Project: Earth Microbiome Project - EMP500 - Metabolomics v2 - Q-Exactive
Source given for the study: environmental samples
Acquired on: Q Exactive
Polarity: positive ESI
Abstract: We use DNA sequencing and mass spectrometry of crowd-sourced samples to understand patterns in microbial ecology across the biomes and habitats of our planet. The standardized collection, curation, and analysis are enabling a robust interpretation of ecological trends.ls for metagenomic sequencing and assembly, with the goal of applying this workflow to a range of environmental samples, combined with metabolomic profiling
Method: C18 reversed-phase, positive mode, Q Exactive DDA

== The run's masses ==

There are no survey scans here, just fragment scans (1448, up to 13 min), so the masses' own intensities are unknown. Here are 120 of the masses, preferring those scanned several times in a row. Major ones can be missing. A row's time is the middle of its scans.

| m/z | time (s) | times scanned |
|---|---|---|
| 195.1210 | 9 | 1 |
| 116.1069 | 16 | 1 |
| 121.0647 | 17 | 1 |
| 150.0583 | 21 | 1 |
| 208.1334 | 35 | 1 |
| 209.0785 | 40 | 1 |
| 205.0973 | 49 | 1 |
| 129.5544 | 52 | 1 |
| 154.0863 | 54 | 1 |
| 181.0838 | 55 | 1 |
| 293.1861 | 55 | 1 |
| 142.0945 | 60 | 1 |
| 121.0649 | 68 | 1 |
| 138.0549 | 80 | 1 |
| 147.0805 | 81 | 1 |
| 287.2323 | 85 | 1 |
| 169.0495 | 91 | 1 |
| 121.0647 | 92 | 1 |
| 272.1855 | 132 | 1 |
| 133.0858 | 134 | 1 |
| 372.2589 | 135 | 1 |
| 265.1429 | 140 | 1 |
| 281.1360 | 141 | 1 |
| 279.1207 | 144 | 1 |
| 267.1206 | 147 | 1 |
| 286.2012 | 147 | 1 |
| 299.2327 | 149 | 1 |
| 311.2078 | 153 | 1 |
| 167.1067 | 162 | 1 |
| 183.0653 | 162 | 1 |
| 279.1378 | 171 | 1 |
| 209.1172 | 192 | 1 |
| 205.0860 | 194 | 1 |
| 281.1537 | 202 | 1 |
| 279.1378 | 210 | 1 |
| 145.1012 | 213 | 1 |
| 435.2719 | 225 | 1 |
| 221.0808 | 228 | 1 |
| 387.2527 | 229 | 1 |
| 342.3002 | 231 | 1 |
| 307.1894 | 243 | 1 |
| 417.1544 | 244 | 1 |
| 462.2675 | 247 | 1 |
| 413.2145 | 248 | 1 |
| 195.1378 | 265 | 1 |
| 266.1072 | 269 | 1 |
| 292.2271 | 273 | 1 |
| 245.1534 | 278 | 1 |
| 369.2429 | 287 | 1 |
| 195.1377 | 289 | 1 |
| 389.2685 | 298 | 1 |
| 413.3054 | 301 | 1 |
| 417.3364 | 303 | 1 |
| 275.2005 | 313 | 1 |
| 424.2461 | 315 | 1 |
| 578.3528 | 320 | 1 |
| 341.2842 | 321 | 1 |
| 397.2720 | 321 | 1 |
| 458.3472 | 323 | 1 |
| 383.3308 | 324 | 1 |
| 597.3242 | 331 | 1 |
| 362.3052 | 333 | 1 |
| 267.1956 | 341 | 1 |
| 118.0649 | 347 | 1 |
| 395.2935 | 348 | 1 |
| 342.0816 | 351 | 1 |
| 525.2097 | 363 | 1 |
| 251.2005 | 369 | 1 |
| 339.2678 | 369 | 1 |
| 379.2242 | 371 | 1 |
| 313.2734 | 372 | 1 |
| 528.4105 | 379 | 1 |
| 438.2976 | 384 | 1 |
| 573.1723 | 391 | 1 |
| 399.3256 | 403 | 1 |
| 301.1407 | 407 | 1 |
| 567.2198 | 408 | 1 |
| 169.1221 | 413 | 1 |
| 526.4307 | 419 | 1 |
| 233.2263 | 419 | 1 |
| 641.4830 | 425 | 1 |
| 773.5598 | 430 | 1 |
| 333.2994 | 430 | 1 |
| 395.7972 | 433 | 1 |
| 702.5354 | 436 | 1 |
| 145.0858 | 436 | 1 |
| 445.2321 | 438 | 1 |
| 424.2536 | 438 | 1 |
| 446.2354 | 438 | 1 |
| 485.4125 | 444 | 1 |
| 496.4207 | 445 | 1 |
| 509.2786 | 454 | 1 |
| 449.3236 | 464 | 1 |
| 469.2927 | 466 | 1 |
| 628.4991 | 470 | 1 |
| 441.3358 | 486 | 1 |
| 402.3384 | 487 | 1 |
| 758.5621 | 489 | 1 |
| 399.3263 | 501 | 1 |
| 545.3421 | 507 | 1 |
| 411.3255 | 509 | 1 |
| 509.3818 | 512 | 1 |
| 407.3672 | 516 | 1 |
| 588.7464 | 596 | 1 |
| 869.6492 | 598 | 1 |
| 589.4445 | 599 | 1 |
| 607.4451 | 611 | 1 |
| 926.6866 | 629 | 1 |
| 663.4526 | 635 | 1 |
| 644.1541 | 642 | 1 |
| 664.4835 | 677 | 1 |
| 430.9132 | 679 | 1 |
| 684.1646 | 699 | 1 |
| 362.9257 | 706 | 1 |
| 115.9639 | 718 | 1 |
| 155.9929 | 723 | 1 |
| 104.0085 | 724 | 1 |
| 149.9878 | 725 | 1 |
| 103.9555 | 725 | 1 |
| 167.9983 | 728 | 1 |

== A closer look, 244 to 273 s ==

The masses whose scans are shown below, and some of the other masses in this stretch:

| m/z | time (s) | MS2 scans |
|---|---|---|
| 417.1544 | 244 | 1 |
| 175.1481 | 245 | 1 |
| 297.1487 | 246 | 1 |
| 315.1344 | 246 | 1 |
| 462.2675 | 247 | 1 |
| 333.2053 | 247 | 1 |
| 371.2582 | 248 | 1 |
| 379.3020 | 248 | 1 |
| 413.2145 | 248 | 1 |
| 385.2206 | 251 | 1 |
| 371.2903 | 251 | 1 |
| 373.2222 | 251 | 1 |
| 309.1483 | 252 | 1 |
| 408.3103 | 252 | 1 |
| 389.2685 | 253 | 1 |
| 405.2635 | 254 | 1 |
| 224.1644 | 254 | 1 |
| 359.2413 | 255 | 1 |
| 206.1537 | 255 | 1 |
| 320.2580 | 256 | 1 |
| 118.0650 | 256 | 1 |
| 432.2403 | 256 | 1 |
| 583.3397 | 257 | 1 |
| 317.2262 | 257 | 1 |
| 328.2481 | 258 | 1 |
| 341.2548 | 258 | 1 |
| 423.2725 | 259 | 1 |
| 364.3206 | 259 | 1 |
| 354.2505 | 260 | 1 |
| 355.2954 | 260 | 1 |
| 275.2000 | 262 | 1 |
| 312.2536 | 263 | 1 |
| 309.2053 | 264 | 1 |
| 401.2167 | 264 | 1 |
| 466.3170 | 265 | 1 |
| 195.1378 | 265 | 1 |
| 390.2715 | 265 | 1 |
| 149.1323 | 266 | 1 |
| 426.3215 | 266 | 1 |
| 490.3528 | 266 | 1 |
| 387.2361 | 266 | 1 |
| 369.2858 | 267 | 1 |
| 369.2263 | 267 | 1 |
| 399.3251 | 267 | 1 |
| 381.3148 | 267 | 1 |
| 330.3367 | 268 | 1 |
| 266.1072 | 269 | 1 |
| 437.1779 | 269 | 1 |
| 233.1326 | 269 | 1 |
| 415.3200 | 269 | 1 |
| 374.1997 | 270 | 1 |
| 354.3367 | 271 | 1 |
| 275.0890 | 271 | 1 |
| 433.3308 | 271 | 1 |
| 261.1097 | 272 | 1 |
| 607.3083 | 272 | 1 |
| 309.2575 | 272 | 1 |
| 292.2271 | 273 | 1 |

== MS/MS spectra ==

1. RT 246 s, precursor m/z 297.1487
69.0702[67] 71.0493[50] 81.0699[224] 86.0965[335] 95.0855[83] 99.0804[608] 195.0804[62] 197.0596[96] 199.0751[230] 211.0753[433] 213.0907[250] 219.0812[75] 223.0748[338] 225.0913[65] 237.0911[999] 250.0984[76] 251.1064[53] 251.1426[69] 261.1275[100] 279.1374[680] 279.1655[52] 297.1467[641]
Precursor loses H2O to 279.1374, 2 H2O to 261.1275. By mass alone: 99.0804 C6H11O+, 95.0855 C7H11+, 86.0965 C5H12N+, 81.0699 C6H9+, 71.0493 C4H7O+, 69.0702 C5H9+. Possible markers: 86.0965 (leucine or isoleucine immonium). No formula scored well. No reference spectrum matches.

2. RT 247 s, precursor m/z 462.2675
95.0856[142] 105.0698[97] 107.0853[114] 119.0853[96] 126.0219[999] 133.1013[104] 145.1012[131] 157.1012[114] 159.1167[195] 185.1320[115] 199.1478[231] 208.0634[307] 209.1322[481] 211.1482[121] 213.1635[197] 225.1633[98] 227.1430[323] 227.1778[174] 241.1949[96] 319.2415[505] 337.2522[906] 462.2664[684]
Best ion formula, uncertain: C26H40NO4S+.
Peak formulas, by exact mass:
95.0856: C7H11+
105.0698: C8H9+
107.0853: C8H11+
119.0853: C9H11+
126.0219: C2H8NO3S+
133.1013: C10H13+
145.1012: C11H13+
157.1012: C12H13+
159.1167: C12H15+
185.1320: C14H17+
199.1478: C15H19+
208.0634: C7H14NO4S+
209.1322: C16H17+
211.1482: C16H19+
213.1635: C16H21+
225.1633: C17H21+
227.1430: C16H19O+
241.1949: C18H25+
319.2415: C24H31+
337.2522: C24H33O+
462.2664: C26H40NO4S+ precursor

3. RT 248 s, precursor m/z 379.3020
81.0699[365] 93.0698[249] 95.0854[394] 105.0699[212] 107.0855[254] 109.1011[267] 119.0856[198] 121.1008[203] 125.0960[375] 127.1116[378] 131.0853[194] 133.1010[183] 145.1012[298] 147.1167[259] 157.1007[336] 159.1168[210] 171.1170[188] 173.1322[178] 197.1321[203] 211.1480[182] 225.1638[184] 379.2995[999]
By mass alone: 173.1322 C13H17+, 171.1170 C13H15+, 159.1168 C12H15+, 157.1007 C12H13+, 147.1167 C11H15+, 145.1012 C11H13+, 133.1010 C10H13+, 131.0853 C10H11+, 127.1116 C8H15O+, 125.0960 C8H13O+, 121.1008 C9H13+, 119.0856 C9H11+, 109.1011 C8H13+, 107.0855 C8H11+, 105.0699 C8H9+, 95.0854 C7H11+, 93.0698 C7H9+, 81.0699 C6H9+. No formula scored well. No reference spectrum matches.

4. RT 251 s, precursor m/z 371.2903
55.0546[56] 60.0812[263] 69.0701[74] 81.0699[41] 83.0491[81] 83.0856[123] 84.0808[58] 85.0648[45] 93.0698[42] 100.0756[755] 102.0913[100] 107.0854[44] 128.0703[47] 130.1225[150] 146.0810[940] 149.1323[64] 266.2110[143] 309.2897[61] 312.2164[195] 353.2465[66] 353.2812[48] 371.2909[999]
Ion formula C20H39N2O4+; adduct and structure open.
Peak formulas, by exact mass:
55.0546: C4H7+
60.0812: C3H10N+
69.0701: C5H9+
81.0699: C6H9+
83.0491: C5H7O+
83.0856: C6H11+
84.0808: C5H10N+
85.0648: C5H9O+
93.0698: C7H9+
100.0756: C5H10NO+
102.0913: C5H12NO+
107.0854: C8H11+
128.0703: C6H10NO2+
130.1225: C7H16NO+
146.0810: C6H12NO3+
149.1323: C11H17+
266.2110: C16H28NO2+
309.2897: C19H37N2O+ loss of CH2O3
312.2164: C17H30NO4+ loss of C3H9N
371.2909: C20H39N2O4+ precursor

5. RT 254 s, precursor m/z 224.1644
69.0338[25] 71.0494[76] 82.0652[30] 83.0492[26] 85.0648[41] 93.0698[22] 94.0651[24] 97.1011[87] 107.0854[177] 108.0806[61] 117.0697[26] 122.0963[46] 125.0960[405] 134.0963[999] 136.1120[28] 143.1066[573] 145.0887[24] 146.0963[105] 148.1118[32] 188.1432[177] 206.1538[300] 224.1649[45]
Ion formula C13H22NO2+; adduct and structure open.
Peak formulas, by exact mass:
71.0494: C4H7O+
85.0648: C5H9O+
97.1011: C7H13+
107.0854: C8H11+
108.0806: C7H10N+
122.0963: C8H12N+
125.0960: C8H13O+ loss of C5H9NO
134.0963: C9H12N+ loss of C4H10O2
143.1066: C8H15O2+ loss of C5H7N
146.0963: C10H12N+
188.1432: C13H18N+ loss of 2 H2O
206.1538: C13H20NO+ loss of H2O
224.1649: C13H22NO2+ precursor

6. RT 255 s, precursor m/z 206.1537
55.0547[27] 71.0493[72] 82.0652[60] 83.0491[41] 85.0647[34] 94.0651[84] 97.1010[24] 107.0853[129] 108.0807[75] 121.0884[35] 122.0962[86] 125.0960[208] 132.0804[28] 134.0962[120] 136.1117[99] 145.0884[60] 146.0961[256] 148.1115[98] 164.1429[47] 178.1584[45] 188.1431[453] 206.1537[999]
Ion formula C13H20NO+; adduct and structure open.
Peak formulas, by exact mass:
55.0547: C4H7+
71.0493: C4H7O+
82.0652: C5H8N+
83.0491: C5H7O+
85.0647: C5H9O+
94.0651: C6H8N+
97.1010: C7H13+
107.0853: C8H11+ loss of C5H9NO
108.0807: C7H10N+ loss of C6H10O
122.0962: C8H12N+ loss of C5H8O
125.0960: C8H13O+ loss of C5H7N
132.0804: C9H10N+ loss of C4H10O
134.0962: C9H12N+ loss of C4H8O
136.1117: C9H14N+ loss of C4H6O
145.0884: C10H11N+•
146.0961: C10H12N+ loss of C3H8O
148.1115: C10H14N+ loss of C3H6O
164.1429: C11H18N+ loss of C2H2O
178.1584: C12H20N+ loss of CO
188.1431: C13H18N+ loss of H2O
206.1537: C13H20NO+ precursor

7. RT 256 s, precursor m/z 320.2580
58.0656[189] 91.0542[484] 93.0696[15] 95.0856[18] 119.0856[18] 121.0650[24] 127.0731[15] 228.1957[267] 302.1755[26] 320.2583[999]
Ion C20H34NO2+, likely [M]+ of C20H34NO2; structure open. Likely class: Benzene and substituted derivatives.
Peak formulas, by exact mass:
58.0656: C3H8N+
91.0542: C7H7+
121.0650: C8H9O+
228.1957: C13H26NO2+ loss of C7H8
320.2583: C20H34NO2+ precursor
Chance of each structure for C20H34NO2 [M]+:
0.17 C[N+](C)(CCCCCCCCCCC(=O)O)Cc1ccccc1 (in silico)
0.83 other

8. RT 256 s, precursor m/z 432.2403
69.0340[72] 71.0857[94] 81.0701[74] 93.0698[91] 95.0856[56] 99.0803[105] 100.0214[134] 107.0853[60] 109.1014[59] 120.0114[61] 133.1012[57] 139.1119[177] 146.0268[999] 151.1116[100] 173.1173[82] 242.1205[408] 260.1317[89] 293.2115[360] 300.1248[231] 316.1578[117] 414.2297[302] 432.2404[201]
Ion C21H38NO6S+, likely [M+H]+ of C21H37NO6S; structure open. This scan alone may not settle the call.
Peak formulas, by exact mass:
69.0340: C4H5O+
71.0857: C5H11+
81.0701: C6H9+
93.0698: C7H9+
95.0856: C7H11+
99.0803: C6H11O+
100.0214: C4H6NS+
107.0853: C8H11+
109.1014: C8H13+
120.0114: C3H6NO2S+
133.1012: C10H13+
139.1119: C9H15O+
146.0268: C5H8NO2S+
151.1116: C10H15O+
173.1173: C9H17O3+
242.1205: C12H20NO2S+
260.1317: C12H22NO3S+
293.2115: C18H29O3+
316.1578: C15H26NO4S+
414.2297: C21H36NO5S+ loss of H2O
432.2404: C21H38NO6S+ precursor
Chance of each structure for C21H37NO6S [M+H]+:
0.10 CCCCCC(O)C(C=CC(=O)CCCCCCCC(=O)O)SCC(N)C(=O)O (in silico)
0.06 CCCCCC1OC1C(CC(=O)CCCCCCCC(=O)O)SCC(N)C(=O)O (in silico)
0.84 other

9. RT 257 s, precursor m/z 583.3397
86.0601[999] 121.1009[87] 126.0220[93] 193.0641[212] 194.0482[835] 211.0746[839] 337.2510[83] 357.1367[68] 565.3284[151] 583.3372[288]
Best ion formula, uncertain: C28H52N2NaO7S+. Another ion of the same compound would help confirm this.
Peak formulas, by exact mass:
86.0601: C4H8NO+
121.1009: C9H13+
126.0220: C2H8NO3S+
194.0482: C6H12NO4S+
357.1367: C17H25O6S+
565.3284: C28H50N2NaO6S+ loss of H2O
583.3372: C28H52N2NaO7S+ precursor

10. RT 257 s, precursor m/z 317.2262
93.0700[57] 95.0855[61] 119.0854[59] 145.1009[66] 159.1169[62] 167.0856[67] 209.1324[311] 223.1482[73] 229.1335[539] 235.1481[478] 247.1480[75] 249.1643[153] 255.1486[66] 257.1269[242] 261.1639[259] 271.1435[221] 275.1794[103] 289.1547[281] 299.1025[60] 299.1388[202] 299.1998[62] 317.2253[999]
Precursor loses C3H6 to 275.1794, C4H8 to 261.1639, C5H8 to 249.1643. By mass alone: 167.0856 C13H11+, 159.1169 C12H15+, 145.1009 C11H13+, 119.0854 C9H11+, 95.0855 C7H11+, 93.0700 C7H9+. No formula scored well. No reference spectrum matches.

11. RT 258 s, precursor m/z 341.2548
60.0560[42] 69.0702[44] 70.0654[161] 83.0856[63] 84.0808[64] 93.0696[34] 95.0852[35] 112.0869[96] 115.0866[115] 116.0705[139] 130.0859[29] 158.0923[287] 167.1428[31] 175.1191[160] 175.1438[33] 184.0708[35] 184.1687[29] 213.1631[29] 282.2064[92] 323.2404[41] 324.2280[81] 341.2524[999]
Tentative: FA 11:1 amide of arginine (C17H32N4O3, [M+H]+). (N-acyl amide).
Peak formulas, by exact mass:
69.0702: C5H9+
70.0654: C4H8N+
83.0856: C6H11+
93.0696: C7H9+
95.0852: C7H11+
112.0869: C5H10N3+
115.0866: C5H11N2O+
116.0705: C5H10NO2+
158.0923: C6H12N3O2+
167.1428: C11H19O+
175.1191: C6H15N4O2+
184.1687: C11H22NO+
282.2064: C16H28NO3+ loss of CH5N3
324.2280: C17H30N3O3+ loss of NH3
341.2524: C17H33N4O3+ precursor

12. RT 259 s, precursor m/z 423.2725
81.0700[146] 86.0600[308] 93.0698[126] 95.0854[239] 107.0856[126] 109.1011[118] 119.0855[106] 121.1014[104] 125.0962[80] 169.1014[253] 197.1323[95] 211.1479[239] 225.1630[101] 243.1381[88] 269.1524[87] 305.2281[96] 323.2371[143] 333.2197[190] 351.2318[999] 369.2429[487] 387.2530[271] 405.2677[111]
Ion C24H39O6+, likely [M+H]+ of C24H38O6; structure open. Likely class: Steroids and steroid derivatives.
Peak formulas, by exact mass:
81.0700: C6H9+
93.0698: C7H9+
95.0854: C7H11+
107.0856: C8H11+
109.1011: C8H13+
119.0855: C9H11+
121.1014: C9H13+
125.0962: C8H13O+
169.1014: C13H13+
197.1323: C15H17+
211.1479: C16H19+
225.1630: C17H21+
323.2371: C23H31O+
351.2318: C24H31O2+
369.2429: C24H33O3+ loss of 3 H2O
387.2530: C24H35O4+ loss of 2 H2O

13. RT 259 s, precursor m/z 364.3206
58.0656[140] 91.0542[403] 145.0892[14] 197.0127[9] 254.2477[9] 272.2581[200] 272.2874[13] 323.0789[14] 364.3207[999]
Ion C23H42NO2+, likely [M]+ of C23H42NO2; structure open. Likely class: Benzene and substituted derivatives.
Peak formulas, by exact mass:
58.0656: C3H8N+
91.0542: C7H7+
272.2581: C16H34NO2+ loss of C7H8
364.3207: C23H42NO2+ precursor
Chance of each structure for C23H42NO2 [M]+:
0.23 benzoxonium chloride, CCCCCCCCCCCC[N+](CCO)(CCO)Cc1ccccc1
0.12 C[N+](C)(CCCCCCCCCCCCC(O)CO)Cc1ccccc1 (in silico)
0.65 other

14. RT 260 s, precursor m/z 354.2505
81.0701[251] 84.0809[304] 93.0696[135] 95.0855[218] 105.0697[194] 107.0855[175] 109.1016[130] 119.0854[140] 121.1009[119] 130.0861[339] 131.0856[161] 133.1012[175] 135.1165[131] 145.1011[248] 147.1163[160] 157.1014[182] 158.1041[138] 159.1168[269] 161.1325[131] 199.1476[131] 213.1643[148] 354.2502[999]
By mass alone: 161.1325 C12H17+, 159.1168 C12H15+, 157.1014 C12H13+, 147.1163 C11H15+, 145.1011 C11H13+, 135.1165 C10H15+, 133.1012 C10H13+, 131.0856 C10H11+, 130.0861 C6H12NO2+, 121.1009 C9H13+, 119.0854 C9H11+, 109.1016 C8H13+, 107.0855 C8H11+, 105.0697 C8H9+, 95.0855 C7H11+, 93.0696 C7H9+, 84.0809 C5H10N+, 81.0701 C6H9+. Possible markers: 84.0809 (lysine or pipecolate immonium). No formula scored well. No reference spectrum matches.

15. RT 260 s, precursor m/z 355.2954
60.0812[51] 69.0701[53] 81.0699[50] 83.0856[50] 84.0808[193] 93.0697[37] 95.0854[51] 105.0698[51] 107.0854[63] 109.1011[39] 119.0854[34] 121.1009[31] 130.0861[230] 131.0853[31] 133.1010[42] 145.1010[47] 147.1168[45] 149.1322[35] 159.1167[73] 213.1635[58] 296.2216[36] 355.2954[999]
Best ion formula, uncertain: C20H39N2O3+.
Peak formulas, by exact mass:
60.0812: C3H10N+
69.0701: C5H9+
81.0699: C6H9+
83.0856: C6H11+
84.0808: C5H10N+
93.0697: C7H9+
95.0854: C7H11+
105.0698: C8H9+
107.0854: C8H11+
109.1011: C8H13+
119.0854: C9H11+
121.1009: C9H13+
130.0861: C6H12NO2+
131.0853: C10H11+
133.1010: C10H13+
145.1010: C11H13+
147.1168: C11H15+
149.1322: C11H17+
159.1167: C12H15+
296.2216: C17H30NO3+ loss of C3H9N
355.2954: C20H39N2O3+ precursor

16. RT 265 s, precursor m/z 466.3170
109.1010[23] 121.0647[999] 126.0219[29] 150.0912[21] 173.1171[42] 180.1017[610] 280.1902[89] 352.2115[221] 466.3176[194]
Best ion formula, uncertain: C26H44NO6+.
Peak formulas, by exact mass:
121.0647: C8H9O+
173.1171: C9H17O3+
180.1017: C10H14NO2+
280.1902: C16H26NO3+
352.2115: C19H30NO5+
466.3176: C26H44NO6+ precursor

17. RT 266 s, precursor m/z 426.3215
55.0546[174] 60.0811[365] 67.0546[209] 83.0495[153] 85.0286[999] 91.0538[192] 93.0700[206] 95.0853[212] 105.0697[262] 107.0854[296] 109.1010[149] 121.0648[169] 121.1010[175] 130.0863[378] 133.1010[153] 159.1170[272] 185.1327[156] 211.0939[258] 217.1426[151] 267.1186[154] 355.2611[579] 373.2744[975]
CAR 17:2;O, C24H43NO5, [M+H]+; acylcarnitine by its class-specific fragments.
Peak formulas, by exact mass:
55.0546: C4H7+
60.0811: C3H10N+
67.0546: C5H7+
83.0495: C5H7O+
85.0286: C4H5O2+
91.0538: C7H7+
93.0700: C7H9+
95.0853: C7H11+
105.0697: C8H9+
107.0854: C8H11+
109.1010: C8H13+
121.0648: C8H9O+
121.1010: C9H13+
130.0863: C6H12NO2+
133.1010: C10H13+
159.1170: C12H15+
185.1327: C14H17+
217.1426: C11H21O4+
373.2744: C24H37O3+ loss of 2 H2O + NH3

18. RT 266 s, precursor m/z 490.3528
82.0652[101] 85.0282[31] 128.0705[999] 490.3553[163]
Best ion formula, uncertain: C29H48NO5+.
Peak formulas, by exact mass:
82.0652: C5H8N+
128.0705: C6H10NO2+
490.3553: C29H48NO5+ precursor

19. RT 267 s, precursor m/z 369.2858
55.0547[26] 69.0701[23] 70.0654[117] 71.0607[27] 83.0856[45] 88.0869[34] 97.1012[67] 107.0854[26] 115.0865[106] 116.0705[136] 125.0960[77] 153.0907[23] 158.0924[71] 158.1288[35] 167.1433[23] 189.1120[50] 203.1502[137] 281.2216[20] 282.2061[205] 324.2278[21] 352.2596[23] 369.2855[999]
Probably FA 13:1 amide of arginine, C19H36N4O3, as [M+H]+.
Peak formulas, by exact mass:
55.0547: C4H7+
69.0701: C5H9+
70.0654: C4H8N+
71.0607: C3H7N2+
83.0856: C6H11+
88.0869: C3H10N3+
97.1012: C7H13+
107.0854: C8H11+
115.0865: C5H11N2O+
116.0705: C5H10NO2+
125.0960: C8H13O+
153.0907: C9H13O2+
158.0924: C6H12N3O2+
158.1288: C7H16N3O+
167.1433: C11H19O+
203.1502: C8H19N4O2+
281.2216: C16H29N2O2+ loss of C3H8N2O
282.2061: C16H28NO3+ loss of C3H9N3
324.2278: C17H30N3O3+ loss of C2H7N
352.2596: C19H34N3O3+ loss of NH3
369.2855: C19H37N4O3+ precursor

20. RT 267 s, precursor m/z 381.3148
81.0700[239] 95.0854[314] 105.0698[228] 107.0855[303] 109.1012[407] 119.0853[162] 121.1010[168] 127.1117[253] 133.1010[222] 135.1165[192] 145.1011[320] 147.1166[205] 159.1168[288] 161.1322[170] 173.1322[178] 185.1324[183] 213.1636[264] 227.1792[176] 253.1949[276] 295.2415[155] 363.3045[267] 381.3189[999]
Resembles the [M+H-H2O]+ spectrum of 24-oxocholesterol (LMST01010133) (CC(C)C(=O)CCC(C)C1CCC2C3CC=C4CC(O)CCC4(C)C3CCC12C, m/z 383.3308); the precursor differs by -H2. Ion formula C27H41O+.
Peak formulas, by exact mass:
81.0700: C6H9+
95.0854: C7H11+
105.0698: C8H9+
107.0855: C8H11+
109.1012: C8H13+
119.0853: C9H11+
121.1010: C9H13+
127.1117: C8H15O+
133.1010: C10H13+
135.1165: C10H15+
145.1011: C11H13+
147.1166: C11H15+
159.1168: C12H15+
161.1322: C12H17+
173.1322: C13H17+
185.1324: C14H17+
213.1636: C16H21+
227.1792: C17H23+
253.1949: C19H25+
295.2415: C22H31+ loss of C5H10O
363.3045: C27H39+ loss of H2O
381.3189: C27H41O+ precursor

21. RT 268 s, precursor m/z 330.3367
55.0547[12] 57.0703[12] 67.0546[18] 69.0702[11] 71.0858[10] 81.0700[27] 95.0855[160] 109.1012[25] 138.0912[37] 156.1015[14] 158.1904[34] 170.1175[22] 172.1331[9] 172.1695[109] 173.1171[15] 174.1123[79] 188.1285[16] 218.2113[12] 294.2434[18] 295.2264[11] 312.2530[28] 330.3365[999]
Best ion formula, uncertain: C20H44NO2+.
Peak formulas, by exact mass:
55.0547: C4H7+
57.0703: C4H9+
67.0546: C5H7+
69.0702: C5H9+
71.0858: C5H11+
81.0700: C6H9+
95.0855: C7H11+
109.1012: C8H13+
158.1904: C10H24N+
172.1695: C10H22NO+
218.2113: C12H28NO2+
330.3365: C20H44NO2+ precursor

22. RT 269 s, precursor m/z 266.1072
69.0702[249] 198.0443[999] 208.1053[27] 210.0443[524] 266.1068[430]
Ion C11H16N5OS+, likely [M+H]+ of C11H15N5OS; structure open. Likely class: Imidazopyrimidines.
Peak formulas, by exact mass:
69.0702: C5H9+
198.0443: C6H8N5OS+ loss of C5H8
210.0443: C7H8N5OS+ loss of C4H8
266.1068: C11H16N5OS+ precursor
Chance of each structure for C11H15N5OS [M+H]+:
0.14 CSc1nc(NCC=C(C)C)c2[nH]c(=O)[nH]c2n1 (in silico)
0.86 other

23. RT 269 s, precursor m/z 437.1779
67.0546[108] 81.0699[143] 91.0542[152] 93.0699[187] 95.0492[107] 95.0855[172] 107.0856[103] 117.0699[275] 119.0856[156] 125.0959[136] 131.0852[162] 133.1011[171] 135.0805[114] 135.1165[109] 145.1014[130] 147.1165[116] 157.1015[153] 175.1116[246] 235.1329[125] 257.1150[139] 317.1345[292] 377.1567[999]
Ion C20H30NaO9+, likely [M+Na]+ of C20H30O9; structure open.
Peak formulas, by exact mass:
67.0546: C5H7+
81.0699: C6H9+
91.0542: C7H7+
93.0699: C7H9+
95.0492: C6H7O+
95.0855: C7H11+
107.0856: C8H11+
117.0699: C9H9+
119.0856: C9H11+
125.0959: C8H13O+
131.0852: C10H11+
133.1011: C10H13+
135.0805: C9H11O+
135.1165: C10H15+
145.1014: C11H13+
147.1165: C11H15+
157.1015: C12H13+
175.1116: C12H15O+
235.1329: C14H19O3+
257.1150: C14H18NaO3+
377.1567: C18H26NaO7+ loss of C2H4O2

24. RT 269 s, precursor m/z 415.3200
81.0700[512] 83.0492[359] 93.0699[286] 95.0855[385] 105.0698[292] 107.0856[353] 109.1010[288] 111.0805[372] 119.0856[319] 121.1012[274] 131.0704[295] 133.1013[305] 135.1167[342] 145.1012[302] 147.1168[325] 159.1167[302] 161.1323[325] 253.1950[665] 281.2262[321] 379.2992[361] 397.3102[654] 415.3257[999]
Level 3: related to the [M+H-H2O]+ ion of 24-oxocholesterol (LMST01010133), CC(C)C(=O)CCC(C)C1CCC2C3CC=C4CC(O)CCC4(C)C3CCC12C, with +O2 (+31.9898 Da). That gives C27H43O3+. Reads as two more oxygens. Treat the relationship as a lead only.
Peak formulas, by exact mass:
81.0700: C6H9+
93.0699: C7H9+
95.0855: C7H11+
105.0698: C8H9+
107.0856: C8H11+
109.1010: C8H13+
119.0856: C9H11+
121.1012: C9H13+
133.1013: C10H13+
135.1167: C10H15+
145.1012: C11H13+
147.1168: C11H15+
159.1167: C12H15+
161.1323: C12H17+
253.1950: C19H25+
397.3102: C27H41O2+ loss of H2O

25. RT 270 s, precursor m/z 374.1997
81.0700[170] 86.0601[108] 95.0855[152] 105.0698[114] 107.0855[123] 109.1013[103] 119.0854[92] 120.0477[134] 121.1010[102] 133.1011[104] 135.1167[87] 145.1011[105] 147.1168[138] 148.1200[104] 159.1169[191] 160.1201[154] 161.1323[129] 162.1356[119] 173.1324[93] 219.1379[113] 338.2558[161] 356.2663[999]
By mass alone: 173.1324 C13H17+, 161.1323 C12H17+, 159.1169 C12H15+, 147.1168 C11H15+, 145.1011 C11H13+, 135.1167 C10H15+, 133.1011 C10H13+, 121.1010 C9H13+, 119.0854 C9H11+, 109.1013 C8H13+, 107.0855 C8H11+, 105.0698 C8H9+, 95.0855 C7H11+, 86.0601 C4H8NO+, 81.0700 C6H9+. No formula scored well. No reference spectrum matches.

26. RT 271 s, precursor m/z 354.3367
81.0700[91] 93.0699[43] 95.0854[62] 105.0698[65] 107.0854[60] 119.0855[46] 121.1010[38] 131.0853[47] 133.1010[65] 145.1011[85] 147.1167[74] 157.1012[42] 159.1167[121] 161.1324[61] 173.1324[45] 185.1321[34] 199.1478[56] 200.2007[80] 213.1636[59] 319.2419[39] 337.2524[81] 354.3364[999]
Tentative formulas, best first: C22H44NO2+ 0.53. The first would be C22H43NO2 as [M+H]+. Assuming C22H44NO2+: fragment formulas: 200.2007 C12H26NO+, 173.1324 C13H17+, 161.1324 C12H17+, 159.1167 C12H15+, 147.1167 C11H15+, 145.1011 C11H13+, 133.1010 C10H13+, 131.0853 C10H11+, 121.1010 C9H13+, 119.0855 C9H11+, 107.0854 C8H11+, 105.0698 C8H9+, 95.0854 C7H11+, 93.0699 C7H9+, 81.0700 C6H9+. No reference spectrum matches.

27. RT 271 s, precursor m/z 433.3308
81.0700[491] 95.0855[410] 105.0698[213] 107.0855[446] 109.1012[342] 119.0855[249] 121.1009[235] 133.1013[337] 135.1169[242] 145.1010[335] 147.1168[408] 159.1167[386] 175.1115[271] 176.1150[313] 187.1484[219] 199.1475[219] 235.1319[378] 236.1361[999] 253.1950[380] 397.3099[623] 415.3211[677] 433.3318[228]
Ion C27H45O4+, likely [M+H-2H2O]+ of C27H48O6; structure open. Likely class: Steroids and steroid derivatives.
Peak formulas, by exact mass:
81.0700: C6H9+
95.0855: C7H11+
105.0698: C8H9+
107.0855: C8H11+
109.1012: C8H13+
119.0855: C9H11+
121.1009: C9H13+
133.1013: C10H13+
135.1169: C10H15+
145.1010: C11H13+
147.1168: C11H15+
159.1167: C12H15+
175.1115: C12H15O+
187.1484: C14H19+
199.1475: C15H19+
235.1319: C14H19O3+
397.3099: C27H41O2+ loss of 2 H2O
415.3211: C27H43O3+ loss of H2O
433.3318: C27H45O4+ precursor

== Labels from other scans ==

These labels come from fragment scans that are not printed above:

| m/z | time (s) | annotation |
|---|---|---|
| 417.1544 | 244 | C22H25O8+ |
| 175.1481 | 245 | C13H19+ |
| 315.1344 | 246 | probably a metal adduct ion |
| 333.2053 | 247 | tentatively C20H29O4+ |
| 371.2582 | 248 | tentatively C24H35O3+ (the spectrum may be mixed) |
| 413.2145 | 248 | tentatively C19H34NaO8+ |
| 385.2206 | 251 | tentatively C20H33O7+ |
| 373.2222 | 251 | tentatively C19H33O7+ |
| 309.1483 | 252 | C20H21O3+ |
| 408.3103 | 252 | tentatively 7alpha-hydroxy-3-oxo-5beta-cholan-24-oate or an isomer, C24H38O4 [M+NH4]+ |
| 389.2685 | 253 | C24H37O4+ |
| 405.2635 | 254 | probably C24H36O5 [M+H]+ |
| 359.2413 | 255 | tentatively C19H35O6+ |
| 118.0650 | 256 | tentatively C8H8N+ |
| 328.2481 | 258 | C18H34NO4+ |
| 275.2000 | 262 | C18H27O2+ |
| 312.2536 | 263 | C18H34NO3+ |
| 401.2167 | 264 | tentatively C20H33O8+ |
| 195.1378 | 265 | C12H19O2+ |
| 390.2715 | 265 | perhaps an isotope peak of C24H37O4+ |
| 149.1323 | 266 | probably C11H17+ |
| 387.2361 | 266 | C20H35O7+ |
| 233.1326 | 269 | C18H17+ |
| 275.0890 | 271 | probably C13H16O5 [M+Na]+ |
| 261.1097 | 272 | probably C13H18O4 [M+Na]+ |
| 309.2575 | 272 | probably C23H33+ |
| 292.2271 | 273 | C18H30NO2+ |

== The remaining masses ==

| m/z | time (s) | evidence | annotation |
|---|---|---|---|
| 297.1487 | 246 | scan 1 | not assigned |
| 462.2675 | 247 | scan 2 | tentatively C26H40NO4S+ |
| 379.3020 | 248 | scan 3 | not assigned |
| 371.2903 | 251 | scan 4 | C20H39N2O4+ |
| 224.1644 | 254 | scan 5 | C13H22NO2+ |
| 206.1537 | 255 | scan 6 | C13H20NO+ |
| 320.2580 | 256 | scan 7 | probably C20H34NO2 [M]+ |
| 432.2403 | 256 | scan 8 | probably C21H37NO6S [M+H]+ |
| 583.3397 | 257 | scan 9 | tentatively C28H52N2NaO7S+ |
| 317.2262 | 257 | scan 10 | not assigned |
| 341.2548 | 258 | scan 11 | tentatively FA 11:1 amide of arginine or an isomer, C17H32N4O3 [M+H]+ |
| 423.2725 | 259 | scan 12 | probably C24H38O6 [M+H]+ |
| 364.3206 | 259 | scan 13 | probably C23H42NO2 [M]+ |
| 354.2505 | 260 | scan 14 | not assigned |
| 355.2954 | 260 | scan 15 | tentatively C20H39N2O3+ |
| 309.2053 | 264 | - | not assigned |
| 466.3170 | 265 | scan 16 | tentatively C26H44NO6+ |
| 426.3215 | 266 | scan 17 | CAR 17:2;O, C24H43NO5 [M+H]+ |
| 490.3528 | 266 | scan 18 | tentatively C29H48NO5+ |
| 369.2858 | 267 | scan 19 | likely FA 13:1 amide of arginine, C19H36N4O3 [M+H]+ |
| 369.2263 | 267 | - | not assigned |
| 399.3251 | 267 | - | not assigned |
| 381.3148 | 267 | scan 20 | C27H41O+ |
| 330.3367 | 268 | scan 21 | tentatively C20H44NO2+ |
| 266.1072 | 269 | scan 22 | probably C11H15N5OS [M+H]+ |
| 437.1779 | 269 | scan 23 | probably C20H30O9 [M+Na]+ |
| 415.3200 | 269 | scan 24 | C27H43O3+ |
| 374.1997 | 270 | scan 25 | not assigned |
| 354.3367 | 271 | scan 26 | not assigned |
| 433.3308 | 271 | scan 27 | probably C27H48O6 [M+H-2H2O]+ |
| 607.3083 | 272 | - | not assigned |